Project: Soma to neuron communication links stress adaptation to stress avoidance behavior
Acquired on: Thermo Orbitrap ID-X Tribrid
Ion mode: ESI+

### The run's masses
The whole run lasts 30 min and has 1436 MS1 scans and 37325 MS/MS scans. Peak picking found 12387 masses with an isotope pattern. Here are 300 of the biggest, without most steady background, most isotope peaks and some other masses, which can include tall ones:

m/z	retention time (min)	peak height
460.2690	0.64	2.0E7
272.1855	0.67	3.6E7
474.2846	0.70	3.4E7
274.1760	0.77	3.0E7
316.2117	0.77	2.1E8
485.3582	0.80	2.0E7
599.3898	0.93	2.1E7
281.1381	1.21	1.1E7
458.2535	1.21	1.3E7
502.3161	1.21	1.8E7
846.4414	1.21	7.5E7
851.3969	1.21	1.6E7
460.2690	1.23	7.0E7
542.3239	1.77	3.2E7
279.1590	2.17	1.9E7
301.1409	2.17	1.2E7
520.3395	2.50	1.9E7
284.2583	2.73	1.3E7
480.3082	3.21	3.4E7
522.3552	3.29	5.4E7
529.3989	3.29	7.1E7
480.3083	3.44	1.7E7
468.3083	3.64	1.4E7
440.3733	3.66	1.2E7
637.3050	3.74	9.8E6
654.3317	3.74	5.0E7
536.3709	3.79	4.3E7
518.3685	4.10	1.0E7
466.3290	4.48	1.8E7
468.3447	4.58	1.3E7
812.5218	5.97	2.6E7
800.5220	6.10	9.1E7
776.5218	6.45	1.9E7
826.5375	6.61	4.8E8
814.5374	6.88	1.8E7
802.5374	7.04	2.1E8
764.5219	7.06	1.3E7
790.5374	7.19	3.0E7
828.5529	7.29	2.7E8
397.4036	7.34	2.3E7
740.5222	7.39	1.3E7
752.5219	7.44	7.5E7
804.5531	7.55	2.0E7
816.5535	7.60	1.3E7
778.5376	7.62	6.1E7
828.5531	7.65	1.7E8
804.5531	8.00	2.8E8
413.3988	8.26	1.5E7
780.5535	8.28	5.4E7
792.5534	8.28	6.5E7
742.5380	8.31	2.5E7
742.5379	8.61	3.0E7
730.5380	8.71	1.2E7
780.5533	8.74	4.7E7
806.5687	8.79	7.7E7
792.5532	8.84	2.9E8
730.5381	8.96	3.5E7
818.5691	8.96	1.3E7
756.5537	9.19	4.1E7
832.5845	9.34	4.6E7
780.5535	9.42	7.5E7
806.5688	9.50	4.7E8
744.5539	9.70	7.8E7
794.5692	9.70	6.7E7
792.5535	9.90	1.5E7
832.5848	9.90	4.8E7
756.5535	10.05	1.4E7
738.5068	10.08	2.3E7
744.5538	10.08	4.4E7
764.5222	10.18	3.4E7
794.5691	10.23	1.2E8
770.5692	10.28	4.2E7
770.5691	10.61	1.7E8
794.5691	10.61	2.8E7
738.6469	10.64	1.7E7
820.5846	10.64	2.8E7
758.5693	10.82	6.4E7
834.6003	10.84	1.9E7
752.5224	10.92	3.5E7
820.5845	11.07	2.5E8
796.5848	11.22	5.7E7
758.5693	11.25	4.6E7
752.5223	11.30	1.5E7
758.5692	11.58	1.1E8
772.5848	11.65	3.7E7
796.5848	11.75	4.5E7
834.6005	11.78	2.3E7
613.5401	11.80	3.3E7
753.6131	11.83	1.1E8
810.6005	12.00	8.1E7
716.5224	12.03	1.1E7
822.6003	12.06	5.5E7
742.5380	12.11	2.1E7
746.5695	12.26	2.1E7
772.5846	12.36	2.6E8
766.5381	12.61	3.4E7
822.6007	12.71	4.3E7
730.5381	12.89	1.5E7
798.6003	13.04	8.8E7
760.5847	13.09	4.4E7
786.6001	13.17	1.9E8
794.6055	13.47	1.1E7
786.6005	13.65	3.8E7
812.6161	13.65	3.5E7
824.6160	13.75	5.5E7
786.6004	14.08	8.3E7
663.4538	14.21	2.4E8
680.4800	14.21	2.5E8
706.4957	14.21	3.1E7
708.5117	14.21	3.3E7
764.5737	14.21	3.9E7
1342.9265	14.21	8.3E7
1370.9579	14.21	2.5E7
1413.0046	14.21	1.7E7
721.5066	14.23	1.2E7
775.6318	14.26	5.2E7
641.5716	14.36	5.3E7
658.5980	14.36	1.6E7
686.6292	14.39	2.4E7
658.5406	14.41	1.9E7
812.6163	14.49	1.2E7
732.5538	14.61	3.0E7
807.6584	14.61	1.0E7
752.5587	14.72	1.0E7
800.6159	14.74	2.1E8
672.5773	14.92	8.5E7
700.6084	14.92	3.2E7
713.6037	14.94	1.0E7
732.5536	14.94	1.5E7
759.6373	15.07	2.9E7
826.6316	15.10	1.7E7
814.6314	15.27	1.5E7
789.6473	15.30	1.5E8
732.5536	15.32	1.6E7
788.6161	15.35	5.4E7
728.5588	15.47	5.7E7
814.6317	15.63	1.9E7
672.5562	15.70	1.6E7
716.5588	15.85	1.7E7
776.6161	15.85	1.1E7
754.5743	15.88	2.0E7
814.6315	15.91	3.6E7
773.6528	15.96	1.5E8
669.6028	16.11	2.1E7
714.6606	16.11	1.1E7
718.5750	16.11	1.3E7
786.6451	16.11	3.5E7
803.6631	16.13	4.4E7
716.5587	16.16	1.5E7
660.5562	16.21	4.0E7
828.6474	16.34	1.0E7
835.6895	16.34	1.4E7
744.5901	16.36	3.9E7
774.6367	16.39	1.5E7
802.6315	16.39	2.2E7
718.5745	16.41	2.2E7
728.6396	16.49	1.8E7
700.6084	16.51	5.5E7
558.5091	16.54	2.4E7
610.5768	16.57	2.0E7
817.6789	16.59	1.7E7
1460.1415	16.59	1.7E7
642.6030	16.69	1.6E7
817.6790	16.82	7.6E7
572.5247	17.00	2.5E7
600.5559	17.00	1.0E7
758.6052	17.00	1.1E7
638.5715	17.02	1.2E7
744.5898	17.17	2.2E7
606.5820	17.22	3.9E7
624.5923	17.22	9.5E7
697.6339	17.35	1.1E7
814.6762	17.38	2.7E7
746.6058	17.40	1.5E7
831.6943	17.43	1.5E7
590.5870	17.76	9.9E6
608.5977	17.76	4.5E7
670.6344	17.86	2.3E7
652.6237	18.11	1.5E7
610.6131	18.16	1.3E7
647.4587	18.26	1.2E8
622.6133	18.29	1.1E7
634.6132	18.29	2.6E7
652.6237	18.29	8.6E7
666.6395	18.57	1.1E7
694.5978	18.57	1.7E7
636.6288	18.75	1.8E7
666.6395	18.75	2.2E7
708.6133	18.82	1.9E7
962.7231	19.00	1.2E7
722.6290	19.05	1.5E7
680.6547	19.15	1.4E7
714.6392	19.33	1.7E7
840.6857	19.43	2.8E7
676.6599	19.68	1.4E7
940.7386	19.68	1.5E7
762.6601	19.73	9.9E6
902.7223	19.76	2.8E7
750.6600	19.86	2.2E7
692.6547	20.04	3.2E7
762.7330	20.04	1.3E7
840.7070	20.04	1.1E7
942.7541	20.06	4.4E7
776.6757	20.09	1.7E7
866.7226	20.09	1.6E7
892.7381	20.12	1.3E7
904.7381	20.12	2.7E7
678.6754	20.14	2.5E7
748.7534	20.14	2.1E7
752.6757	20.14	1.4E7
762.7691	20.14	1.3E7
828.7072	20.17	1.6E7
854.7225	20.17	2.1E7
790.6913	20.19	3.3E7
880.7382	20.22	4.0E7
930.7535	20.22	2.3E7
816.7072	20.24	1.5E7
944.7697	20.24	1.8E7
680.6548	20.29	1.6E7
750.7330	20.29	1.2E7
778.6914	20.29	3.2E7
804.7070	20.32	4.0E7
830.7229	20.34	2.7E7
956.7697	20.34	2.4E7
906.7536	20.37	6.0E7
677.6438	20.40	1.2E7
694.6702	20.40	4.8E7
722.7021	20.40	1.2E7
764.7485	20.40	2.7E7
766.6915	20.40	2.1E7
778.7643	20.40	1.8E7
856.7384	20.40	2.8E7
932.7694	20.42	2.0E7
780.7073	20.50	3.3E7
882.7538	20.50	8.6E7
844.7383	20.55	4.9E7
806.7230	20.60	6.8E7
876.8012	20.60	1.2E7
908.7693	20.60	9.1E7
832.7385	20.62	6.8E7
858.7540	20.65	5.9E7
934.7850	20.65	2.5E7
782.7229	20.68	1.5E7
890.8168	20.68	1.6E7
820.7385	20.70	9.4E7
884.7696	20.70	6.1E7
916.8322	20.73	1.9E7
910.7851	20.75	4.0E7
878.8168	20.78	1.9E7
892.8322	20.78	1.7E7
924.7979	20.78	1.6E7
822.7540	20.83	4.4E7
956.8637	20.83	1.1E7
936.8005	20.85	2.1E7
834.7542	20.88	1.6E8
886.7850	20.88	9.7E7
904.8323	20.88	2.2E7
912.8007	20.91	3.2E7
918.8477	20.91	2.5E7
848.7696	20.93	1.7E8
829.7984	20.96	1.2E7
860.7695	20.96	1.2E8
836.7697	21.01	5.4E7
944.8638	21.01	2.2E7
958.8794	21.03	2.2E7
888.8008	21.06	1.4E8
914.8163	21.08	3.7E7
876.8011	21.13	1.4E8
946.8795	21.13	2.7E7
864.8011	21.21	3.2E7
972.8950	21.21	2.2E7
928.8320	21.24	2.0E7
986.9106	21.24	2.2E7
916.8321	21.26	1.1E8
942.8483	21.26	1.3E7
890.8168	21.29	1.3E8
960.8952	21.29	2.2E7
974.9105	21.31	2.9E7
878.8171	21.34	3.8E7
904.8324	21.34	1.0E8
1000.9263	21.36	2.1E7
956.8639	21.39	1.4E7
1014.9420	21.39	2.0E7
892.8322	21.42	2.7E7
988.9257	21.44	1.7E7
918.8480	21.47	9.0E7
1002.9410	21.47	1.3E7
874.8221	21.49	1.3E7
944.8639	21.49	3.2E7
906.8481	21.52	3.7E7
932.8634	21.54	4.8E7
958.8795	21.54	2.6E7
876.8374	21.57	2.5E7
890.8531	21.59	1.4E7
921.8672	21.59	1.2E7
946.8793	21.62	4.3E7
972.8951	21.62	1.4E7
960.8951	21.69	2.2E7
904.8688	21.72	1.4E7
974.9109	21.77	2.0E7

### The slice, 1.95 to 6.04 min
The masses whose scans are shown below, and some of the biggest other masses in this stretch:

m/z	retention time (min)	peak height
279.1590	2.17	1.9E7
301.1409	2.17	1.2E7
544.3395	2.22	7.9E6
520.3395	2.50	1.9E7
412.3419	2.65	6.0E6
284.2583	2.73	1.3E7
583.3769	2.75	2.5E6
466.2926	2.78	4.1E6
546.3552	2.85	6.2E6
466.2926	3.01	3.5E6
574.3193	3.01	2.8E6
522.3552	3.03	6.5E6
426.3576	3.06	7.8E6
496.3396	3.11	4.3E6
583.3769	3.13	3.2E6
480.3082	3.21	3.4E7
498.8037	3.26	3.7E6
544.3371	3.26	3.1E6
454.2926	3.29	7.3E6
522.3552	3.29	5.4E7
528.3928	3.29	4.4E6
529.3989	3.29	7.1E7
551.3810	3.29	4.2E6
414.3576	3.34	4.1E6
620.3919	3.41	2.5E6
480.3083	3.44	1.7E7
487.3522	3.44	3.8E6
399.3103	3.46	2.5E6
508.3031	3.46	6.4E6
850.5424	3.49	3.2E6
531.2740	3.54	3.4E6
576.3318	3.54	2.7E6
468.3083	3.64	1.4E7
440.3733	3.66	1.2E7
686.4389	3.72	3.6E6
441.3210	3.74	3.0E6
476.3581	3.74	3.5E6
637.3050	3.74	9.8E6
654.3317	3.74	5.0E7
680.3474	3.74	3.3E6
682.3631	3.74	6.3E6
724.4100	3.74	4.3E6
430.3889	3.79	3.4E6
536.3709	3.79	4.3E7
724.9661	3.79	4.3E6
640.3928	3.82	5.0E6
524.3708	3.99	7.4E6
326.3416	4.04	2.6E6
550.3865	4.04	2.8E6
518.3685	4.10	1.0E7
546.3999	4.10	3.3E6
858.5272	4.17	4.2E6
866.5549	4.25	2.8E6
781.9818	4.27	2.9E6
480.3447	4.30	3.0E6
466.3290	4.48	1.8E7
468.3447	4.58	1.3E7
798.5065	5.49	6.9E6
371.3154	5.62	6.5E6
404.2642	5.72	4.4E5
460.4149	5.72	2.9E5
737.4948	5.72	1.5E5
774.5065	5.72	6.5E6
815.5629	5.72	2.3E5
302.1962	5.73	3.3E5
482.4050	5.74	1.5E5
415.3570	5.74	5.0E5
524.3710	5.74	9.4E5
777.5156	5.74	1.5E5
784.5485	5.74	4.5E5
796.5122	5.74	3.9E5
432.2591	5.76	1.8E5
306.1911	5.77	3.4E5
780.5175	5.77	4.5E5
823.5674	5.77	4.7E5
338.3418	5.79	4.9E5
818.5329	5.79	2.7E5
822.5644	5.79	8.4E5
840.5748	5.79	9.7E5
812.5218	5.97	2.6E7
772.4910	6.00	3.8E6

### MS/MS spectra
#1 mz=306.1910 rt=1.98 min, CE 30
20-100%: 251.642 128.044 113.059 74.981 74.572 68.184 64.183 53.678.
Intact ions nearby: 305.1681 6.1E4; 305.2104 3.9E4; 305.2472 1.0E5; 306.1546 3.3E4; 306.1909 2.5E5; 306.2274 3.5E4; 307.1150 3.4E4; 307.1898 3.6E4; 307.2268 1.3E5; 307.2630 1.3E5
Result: Best ion formula, uncertain: C14H28NO6+. A better scan would help confirm this. Some main peaks are unassigned, so the spectrum may be mixed.

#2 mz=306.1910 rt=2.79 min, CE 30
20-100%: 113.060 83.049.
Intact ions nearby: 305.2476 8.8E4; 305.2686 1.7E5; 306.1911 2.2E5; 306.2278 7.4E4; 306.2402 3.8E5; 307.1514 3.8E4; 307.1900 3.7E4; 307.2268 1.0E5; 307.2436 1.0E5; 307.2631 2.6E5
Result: Ion formula C14H28NO6+; adduct and structure open. A better scan would help confirm this. (p = 0.91) The spectrum may be mixed.
Annotated peaks: 83.049 = C5H7O+; 113.060 = C6H9O2+

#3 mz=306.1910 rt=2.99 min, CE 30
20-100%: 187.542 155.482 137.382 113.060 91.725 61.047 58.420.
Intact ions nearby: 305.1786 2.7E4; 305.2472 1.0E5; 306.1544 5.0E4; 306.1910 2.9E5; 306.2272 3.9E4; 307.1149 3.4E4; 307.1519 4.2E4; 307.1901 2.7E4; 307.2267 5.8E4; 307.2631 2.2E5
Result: Ion formula C14H28NO6+; adduct and structure open. A better scan would help confirm this. Some main peaks are unassigned, so the spectrum may be mixed.

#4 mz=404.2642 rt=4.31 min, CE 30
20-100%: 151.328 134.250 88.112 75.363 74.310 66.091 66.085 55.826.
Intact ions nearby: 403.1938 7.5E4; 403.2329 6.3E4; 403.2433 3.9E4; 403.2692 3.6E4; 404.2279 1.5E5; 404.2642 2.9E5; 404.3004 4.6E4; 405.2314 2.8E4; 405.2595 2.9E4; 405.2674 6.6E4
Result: Best ion formula, uncertain: C20H38NO7+. A better scan would help confirm this. Some main peaks are unassigned, so the spectrum may be mixed.

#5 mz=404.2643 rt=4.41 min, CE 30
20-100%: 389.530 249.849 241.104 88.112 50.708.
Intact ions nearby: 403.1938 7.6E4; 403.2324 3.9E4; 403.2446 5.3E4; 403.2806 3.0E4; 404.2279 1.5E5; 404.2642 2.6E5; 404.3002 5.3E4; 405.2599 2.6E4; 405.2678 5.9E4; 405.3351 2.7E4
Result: Best ion formula, uncertain: C20H38NO7+. A better scan would help confirm this. Some main peaks are unassigned, so the spectrum may be mixed.

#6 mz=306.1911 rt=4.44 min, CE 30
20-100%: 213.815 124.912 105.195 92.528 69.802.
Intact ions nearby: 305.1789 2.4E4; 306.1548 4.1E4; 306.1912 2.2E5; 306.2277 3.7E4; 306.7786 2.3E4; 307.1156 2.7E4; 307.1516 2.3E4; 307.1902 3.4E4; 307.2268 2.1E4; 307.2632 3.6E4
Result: Ion formula C14H28NO6+; adduct and structure open. A better scan would help confirm this. Some main peaks are unassigned, so the spectrum may be mixed.

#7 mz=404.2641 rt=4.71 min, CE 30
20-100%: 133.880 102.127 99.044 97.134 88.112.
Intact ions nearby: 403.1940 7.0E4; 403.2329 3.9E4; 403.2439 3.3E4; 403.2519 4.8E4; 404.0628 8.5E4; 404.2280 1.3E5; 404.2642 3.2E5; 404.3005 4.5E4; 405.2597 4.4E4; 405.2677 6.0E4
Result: Best ion formula, uncertain: C20H38NO7+. (p = 0.90) The spectrum may be mixed.
Annotated peaks: 88.112 = C5H14N+; 99.044 = C5H7O2+; 102.127 = C6H16N+

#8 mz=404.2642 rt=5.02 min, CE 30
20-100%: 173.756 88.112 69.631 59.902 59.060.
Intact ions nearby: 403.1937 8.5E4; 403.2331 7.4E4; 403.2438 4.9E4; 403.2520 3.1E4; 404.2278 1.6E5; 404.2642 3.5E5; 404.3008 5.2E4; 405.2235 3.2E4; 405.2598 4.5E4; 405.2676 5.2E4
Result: Best ion formula, uncertain: C20H38NO7+. A better scan would help confirm this. Some main peaks are unassigned, so the spectrum may be mixed.

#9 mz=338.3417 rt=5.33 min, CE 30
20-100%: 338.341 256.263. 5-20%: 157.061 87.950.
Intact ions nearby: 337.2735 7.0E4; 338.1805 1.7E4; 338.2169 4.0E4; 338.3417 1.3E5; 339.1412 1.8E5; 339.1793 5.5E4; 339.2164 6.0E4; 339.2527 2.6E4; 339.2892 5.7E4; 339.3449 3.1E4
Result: Ion formula C22H44NO+; adduct and structure open. (p = 0.96).
Annotated peaks: 256.263 = C16H34NO+ loss of C6H10; 338.341 = precursor
Possible structures for C22H43NO [M+H]+ (probability): 0.10 N-cyclohexylhexadecanamide, CCCCCCCCCCCCCCCC(=O)NC1CCCCC1; 0.90 none of these

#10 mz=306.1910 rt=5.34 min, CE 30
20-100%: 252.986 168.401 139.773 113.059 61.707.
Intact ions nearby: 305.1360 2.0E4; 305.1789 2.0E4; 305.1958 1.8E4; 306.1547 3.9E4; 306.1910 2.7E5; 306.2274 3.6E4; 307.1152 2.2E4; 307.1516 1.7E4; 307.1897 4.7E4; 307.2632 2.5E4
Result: Best ion formula, uncertain: C14H28NO6+. A better scan would help confirm this. Some main peaks are unassigned, so the spectrum may be mixed.

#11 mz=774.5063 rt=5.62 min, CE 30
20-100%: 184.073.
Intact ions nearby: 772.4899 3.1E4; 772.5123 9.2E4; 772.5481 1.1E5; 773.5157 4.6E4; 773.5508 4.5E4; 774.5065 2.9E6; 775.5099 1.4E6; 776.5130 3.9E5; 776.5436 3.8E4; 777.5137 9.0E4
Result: Likely formula C44H72NO8P ([M+H]+, ion C44H73NO8P+). (p = 0.99). Likely class: Glycerophospholipids.
Annotated peaks: 184.073 = C5H15NO4P+

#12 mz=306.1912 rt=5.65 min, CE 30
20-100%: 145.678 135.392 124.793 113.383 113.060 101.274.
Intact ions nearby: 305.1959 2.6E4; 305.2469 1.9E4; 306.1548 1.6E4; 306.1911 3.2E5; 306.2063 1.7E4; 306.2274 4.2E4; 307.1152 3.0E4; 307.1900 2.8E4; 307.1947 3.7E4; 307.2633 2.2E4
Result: Best ion formula, uncertain: C14H28NO6+. A better scan would help confirm this. Some main peaks are unassigned, so the spectrum may be mixed.

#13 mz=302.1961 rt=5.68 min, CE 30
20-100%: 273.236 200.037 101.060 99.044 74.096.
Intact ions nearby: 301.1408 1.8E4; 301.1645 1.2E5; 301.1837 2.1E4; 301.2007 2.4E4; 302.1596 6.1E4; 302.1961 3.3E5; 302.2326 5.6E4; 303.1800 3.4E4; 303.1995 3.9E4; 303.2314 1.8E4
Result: Ion formula C15H28NO5+; adduct and structure open. (p = 0.96).
Annotated peaks: 74.096 = C4H12N+; 99.044 = C5H7O2+; 101.060 = C5H9O2+

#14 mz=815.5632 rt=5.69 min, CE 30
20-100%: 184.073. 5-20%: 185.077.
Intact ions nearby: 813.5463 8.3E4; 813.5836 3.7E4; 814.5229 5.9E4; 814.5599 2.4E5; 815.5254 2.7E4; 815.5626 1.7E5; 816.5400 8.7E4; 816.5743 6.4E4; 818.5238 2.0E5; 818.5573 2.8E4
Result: Likely formula C44H82NO11P ([M+H-H2O]+, ion C44H81NO10P+). What was isolated is the M+1 isotope of that ion. (p = 0.70)

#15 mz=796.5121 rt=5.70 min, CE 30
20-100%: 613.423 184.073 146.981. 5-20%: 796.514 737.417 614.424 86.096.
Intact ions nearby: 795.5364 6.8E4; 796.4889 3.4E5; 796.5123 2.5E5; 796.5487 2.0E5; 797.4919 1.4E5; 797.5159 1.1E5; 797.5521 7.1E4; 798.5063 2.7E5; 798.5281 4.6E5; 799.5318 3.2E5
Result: Likely formula C43H74NO10P ([M+H]+, ion C43H75NO10P+). (p = 0.94). Likely class: Glycerophospholipids.
Annotated peaks: 86.096 = C5H12N+; 184.073 = C5H15NO4P+; 796.514 = precursor

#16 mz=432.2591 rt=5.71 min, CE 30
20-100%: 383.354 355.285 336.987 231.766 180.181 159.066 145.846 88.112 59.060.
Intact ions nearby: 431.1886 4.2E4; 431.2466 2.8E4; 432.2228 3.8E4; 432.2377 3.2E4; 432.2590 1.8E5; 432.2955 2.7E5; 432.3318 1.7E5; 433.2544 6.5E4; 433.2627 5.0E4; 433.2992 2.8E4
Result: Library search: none. No confident formula. Small ions: 159.066 C8H7N4+, 88.112 C5H14N+, 59.060 C2H7N2+. The spectrum may be mixed.

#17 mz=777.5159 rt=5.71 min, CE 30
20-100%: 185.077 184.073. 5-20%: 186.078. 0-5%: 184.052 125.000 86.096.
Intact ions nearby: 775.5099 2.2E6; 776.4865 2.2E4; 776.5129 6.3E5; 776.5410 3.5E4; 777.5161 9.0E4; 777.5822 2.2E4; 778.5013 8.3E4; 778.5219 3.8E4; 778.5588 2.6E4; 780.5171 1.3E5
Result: Best ion formula, uncertain: C43H74N2O8P+. Another ion of the same compound would help confirm this. (p = 0.69).
Annotated peaks: 86.096 = C5H12N+; 125.000 = C2H6O4P+; 184.073 = C5H15NO4P+

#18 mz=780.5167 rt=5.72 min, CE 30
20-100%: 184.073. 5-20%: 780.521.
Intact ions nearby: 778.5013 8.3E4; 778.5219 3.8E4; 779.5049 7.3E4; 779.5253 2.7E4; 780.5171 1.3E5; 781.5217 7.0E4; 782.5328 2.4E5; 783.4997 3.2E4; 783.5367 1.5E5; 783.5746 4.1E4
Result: Best ion formula, uncertain: C41H76NNaO9P+. Another ion of the same compound would help confirm this. (p = 0.69)

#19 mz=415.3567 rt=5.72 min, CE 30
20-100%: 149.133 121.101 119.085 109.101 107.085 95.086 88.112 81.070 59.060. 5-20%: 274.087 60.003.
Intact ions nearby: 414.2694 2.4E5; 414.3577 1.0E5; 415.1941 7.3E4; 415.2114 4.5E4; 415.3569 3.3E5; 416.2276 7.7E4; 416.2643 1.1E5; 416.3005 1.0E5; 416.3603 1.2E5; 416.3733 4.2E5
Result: Best ion formula, uncertain: C28H47O2+. A better scan would help confirm this. (p = 0.79).
Annotated peaks: 81.070 = C6H9+; 95.086 = C7H11+; 107.085 = C8H11+; 109.101 = C8H13+; 119.085 = C9H11+; 121.101 = C9H13+; 149.133 = C11H17+
Possible structures for C28H46O2 [M+H]+ (probability): 0.29 Cholesterol Formate, CC(C)CCCC(C)C1CCC2C3CC=C4CC(OC=O)CCC4(C)C3CCC12C; 0.05 24-methylene-cholest-5-en-3beta,19-diol, C=C(CCC(C)C1CCC2C3CC=C4CC(O)CCC4(CO)C3CCC12C)C(C)C; 0.04 CC(=CCC1=CC(=O)C(C)=C(C)C1=O)CCCC(C)CCCC(C)CCCC(C)C; 0.03 CC(CCC1(C(C)C)CO1)C1CCC2C3CC=C4CC(O)CCC4(C)C3CCC12C; 0.59 none of these

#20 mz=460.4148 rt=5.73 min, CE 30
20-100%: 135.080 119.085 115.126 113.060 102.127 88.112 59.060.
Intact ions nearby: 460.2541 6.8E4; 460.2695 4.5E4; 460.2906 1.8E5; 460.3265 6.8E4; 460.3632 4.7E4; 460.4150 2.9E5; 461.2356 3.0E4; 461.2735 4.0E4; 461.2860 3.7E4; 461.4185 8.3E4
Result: Ion formula C30H54NO2+; adduct and structure open. A better scan would help confirm this. (p = 0.91) The spectrum may be mixed.
Annotated peaks: 88.112 = C5H14N+; 102.127 = C6H16N+; 113.060 = C6H9O2+; 119.085 = C9H11+; 135.080 = C9H11O+

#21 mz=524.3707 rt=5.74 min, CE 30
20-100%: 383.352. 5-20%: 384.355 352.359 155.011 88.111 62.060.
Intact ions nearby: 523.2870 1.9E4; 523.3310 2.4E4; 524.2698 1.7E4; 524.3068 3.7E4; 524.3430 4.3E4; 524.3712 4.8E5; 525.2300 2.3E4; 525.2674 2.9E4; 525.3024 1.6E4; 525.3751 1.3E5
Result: lysophosphatidylethanolamine; LPE 21:0; C26H54NO7P; [M+H]+.
Annotated peaks: 62.060 = C2H8NO+; 88.111 = C5H14N+; 155.011 = C3H8O5P+; 383.352 = C24H47O3+

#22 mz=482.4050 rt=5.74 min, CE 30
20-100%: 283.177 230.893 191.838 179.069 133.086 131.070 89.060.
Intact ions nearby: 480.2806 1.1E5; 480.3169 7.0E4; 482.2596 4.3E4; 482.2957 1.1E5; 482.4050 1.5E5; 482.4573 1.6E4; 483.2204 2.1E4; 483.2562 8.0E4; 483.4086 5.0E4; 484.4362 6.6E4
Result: Likely formula C25H52O7 ([M+NH4]+, ion C25H56NO7+). (p = 0.95).
Annotated peaks: 131.070 = C6H11O3+

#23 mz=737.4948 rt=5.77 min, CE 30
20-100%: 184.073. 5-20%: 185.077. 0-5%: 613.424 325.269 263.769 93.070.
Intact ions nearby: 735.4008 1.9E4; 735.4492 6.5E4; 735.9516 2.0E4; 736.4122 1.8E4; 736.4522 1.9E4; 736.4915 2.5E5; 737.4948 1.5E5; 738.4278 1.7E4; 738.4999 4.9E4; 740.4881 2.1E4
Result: Best ion formula, uncertain: C41H71NO8P+.

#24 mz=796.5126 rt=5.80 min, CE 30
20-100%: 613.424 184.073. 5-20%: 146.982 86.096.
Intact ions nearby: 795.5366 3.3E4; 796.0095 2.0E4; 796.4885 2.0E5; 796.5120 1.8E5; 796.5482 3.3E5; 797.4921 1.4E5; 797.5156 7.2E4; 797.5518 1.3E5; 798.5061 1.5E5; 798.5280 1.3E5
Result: Likely formula C43H74NO10P ([M+H]+, ion C43H75NO10P+). (p = 0.95).
Annotated peaks: 86.096 = C5H12N+; 184.073 = C5H15NO4P+; 613.424 = C41H57O4+

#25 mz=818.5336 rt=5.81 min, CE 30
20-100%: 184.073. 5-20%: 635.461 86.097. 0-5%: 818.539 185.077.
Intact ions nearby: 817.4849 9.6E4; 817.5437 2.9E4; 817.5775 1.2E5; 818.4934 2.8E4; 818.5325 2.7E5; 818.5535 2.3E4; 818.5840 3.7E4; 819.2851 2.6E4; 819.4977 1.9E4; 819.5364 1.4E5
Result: [M+H]+ of PC 38:8;O, C46H76NO9P. (p = 0.94).
Annotated peaks: 86.097 = C5H12N+; 184.073 = C5H15NO4P+; 818.539 = precursor

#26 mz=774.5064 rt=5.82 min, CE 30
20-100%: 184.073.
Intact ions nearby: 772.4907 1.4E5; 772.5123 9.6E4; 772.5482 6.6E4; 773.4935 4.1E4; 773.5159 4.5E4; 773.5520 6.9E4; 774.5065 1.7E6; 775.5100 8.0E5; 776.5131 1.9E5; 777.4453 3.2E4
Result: Likely formula C44H72NO8P ([M+H]+, ion C44H73NO8P+). (p = 0.99). Likely class: Glycerophospholipids.
Annotated peaks: 184.073 = C5H15NO4P+

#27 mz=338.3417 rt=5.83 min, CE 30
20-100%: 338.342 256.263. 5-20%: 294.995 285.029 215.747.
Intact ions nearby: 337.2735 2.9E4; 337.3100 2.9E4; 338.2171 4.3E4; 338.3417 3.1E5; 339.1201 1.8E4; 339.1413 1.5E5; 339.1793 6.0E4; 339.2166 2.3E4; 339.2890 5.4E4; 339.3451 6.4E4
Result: Ion formula C22H44NO+; adduct and structure open. (p = 0.96).
Annotated peaks: 256.263 = C16H34NO+ loss of C6H10; 338.342 = precursor

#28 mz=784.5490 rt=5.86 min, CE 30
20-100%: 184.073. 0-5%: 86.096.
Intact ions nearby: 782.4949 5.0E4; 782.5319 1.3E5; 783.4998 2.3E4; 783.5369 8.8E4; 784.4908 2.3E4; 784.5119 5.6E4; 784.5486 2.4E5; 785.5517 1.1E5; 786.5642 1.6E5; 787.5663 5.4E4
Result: Best ion formula, uncertain: C43H79NO9P+.
Annotated peaks: 86.096 = C5H12N+; 184.073 = C5H15NO4P+

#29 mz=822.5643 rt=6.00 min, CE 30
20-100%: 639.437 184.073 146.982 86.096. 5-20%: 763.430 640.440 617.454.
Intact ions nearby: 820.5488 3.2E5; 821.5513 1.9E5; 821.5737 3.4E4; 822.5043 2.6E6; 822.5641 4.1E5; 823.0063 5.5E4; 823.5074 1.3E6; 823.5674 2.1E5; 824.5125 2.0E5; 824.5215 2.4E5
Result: A weak lead: PC 38:6;O, C46H80NO9P, [M+H]+. The call may need more than this one scan. (p = 0.58) The spectrum may be mixed.
Annotated peaks: 86.096 = C5H12N+; 184.073 = C5H15NO4P+; 617.454 = C34H66O7P+; 639.437 = C36H64O7P+

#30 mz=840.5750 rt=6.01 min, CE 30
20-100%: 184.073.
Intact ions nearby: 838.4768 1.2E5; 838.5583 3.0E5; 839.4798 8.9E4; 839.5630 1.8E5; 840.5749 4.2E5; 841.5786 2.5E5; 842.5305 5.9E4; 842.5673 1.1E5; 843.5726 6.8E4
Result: Best ion formula, uncertain: C46H83NO10P+. A better scan would help confirm this. (p = 0.90).
Annotated peaks: 184.073 = C5H15NO4P+

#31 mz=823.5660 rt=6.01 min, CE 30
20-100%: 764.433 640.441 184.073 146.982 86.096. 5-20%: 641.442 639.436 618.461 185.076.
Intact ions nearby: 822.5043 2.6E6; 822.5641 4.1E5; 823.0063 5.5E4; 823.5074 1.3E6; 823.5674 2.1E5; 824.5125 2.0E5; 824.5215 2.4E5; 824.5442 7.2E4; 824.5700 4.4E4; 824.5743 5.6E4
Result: Best ion formula, uncertain: C46H81NO9P+. What was isolated is the M+1 isotope of that ion. The spectrum may be mixed.

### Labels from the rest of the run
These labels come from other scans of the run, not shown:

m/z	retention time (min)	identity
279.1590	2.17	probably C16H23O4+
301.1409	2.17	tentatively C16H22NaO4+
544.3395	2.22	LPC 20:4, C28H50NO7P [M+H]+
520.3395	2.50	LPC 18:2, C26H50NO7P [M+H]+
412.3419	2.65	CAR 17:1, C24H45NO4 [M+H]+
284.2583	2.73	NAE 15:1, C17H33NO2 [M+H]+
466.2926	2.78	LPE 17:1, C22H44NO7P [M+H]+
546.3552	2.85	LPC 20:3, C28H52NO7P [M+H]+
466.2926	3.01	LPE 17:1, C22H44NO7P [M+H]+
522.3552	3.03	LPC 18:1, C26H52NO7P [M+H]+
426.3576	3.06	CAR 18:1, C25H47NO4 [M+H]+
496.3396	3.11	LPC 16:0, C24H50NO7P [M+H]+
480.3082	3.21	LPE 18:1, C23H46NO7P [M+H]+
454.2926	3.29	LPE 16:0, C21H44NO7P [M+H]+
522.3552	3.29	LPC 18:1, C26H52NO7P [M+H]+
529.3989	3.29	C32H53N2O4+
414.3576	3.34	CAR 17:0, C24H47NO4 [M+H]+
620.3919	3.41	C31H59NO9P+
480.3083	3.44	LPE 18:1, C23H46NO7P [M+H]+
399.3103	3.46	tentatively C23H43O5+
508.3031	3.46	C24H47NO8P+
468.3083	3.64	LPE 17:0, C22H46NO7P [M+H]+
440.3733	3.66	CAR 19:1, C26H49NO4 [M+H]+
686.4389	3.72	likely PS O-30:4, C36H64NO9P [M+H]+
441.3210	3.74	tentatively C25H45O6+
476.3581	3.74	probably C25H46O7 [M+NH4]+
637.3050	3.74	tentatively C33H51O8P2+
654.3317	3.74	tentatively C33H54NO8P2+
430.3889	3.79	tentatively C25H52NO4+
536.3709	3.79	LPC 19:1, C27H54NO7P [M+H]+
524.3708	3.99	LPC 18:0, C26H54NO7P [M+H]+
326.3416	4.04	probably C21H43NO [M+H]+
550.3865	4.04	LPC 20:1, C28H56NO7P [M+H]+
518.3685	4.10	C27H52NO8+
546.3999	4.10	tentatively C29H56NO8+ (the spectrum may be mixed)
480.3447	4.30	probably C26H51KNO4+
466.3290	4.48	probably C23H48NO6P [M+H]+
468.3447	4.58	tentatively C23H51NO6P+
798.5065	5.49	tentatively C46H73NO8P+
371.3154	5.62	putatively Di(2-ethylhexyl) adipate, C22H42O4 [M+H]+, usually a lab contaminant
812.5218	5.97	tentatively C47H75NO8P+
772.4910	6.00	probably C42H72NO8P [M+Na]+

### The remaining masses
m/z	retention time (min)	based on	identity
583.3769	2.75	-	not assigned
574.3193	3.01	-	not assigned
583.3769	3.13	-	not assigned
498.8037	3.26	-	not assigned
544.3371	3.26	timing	probably [M+Na]+ of the molecule that gives 522.3552 (LPC 18:1)
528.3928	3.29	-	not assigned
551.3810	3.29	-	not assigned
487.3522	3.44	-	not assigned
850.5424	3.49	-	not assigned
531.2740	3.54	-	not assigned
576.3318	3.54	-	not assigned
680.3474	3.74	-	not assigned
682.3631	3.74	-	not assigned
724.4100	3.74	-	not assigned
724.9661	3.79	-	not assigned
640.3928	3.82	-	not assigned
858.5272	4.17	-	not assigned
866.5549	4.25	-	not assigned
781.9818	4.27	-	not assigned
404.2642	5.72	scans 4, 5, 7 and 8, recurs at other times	tentatively C20H38NO7+ (the spectrum may be mixed) (perhaps background, or a peak's tail)
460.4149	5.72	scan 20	probably C30H54NO2+ (the spectrum may be mixed)
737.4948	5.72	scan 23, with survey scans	probably an isotope peak of 736.4912
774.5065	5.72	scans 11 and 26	probably C44H72NO8P [M+H]+
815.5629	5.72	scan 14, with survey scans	probably an isotope peak of 814.5595
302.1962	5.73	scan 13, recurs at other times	C15H28NO5+ (perhaps background, or a peak's tail)
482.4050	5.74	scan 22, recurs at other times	probably C25H52O7 [M+NH4]+ (perhaps background, or a peak's tail)
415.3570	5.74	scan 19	tentatively C28H47O2+
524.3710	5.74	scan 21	LPE 21:0, C26H54NO7P [M+H]+
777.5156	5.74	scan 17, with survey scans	probably an isotope peak of 774.5065, and not the ion that its scan alone suggests
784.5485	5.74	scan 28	tentatively C43H79NO9P+
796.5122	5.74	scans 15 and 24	probably C43H74NO10P [M+H]+
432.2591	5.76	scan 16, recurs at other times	not assigned (perhaps background, or a peak's tail)
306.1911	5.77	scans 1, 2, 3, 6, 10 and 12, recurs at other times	tentatively C14H28NO6+ (the spectrum may be mixed) (perhaps background, or a peak's tail)
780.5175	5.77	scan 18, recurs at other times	tentatively C41H76NNaO9P+ (perhaps background, or a peak's tail)
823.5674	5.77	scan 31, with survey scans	probably an isotope peak of 822.5644
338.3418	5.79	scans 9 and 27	C22H44NO+
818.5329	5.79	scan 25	PC 38:8;O, C46H76NO9P [M+H]+
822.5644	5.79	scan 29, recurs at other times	tentatively PC 38:6;O, C46H80NO9P [M+H]+ (the spectrum may be mixed) (perhaps background, or a peak's tail)
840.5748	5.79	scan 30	tentatively C46H83NO10P+

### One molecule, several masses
- At 3.29 min, 2 masses probably come from one molecule, LPC 18:1 (C26H52NO7P): 522.3552 [M+H]+ and 544.3371 [M+Na]+.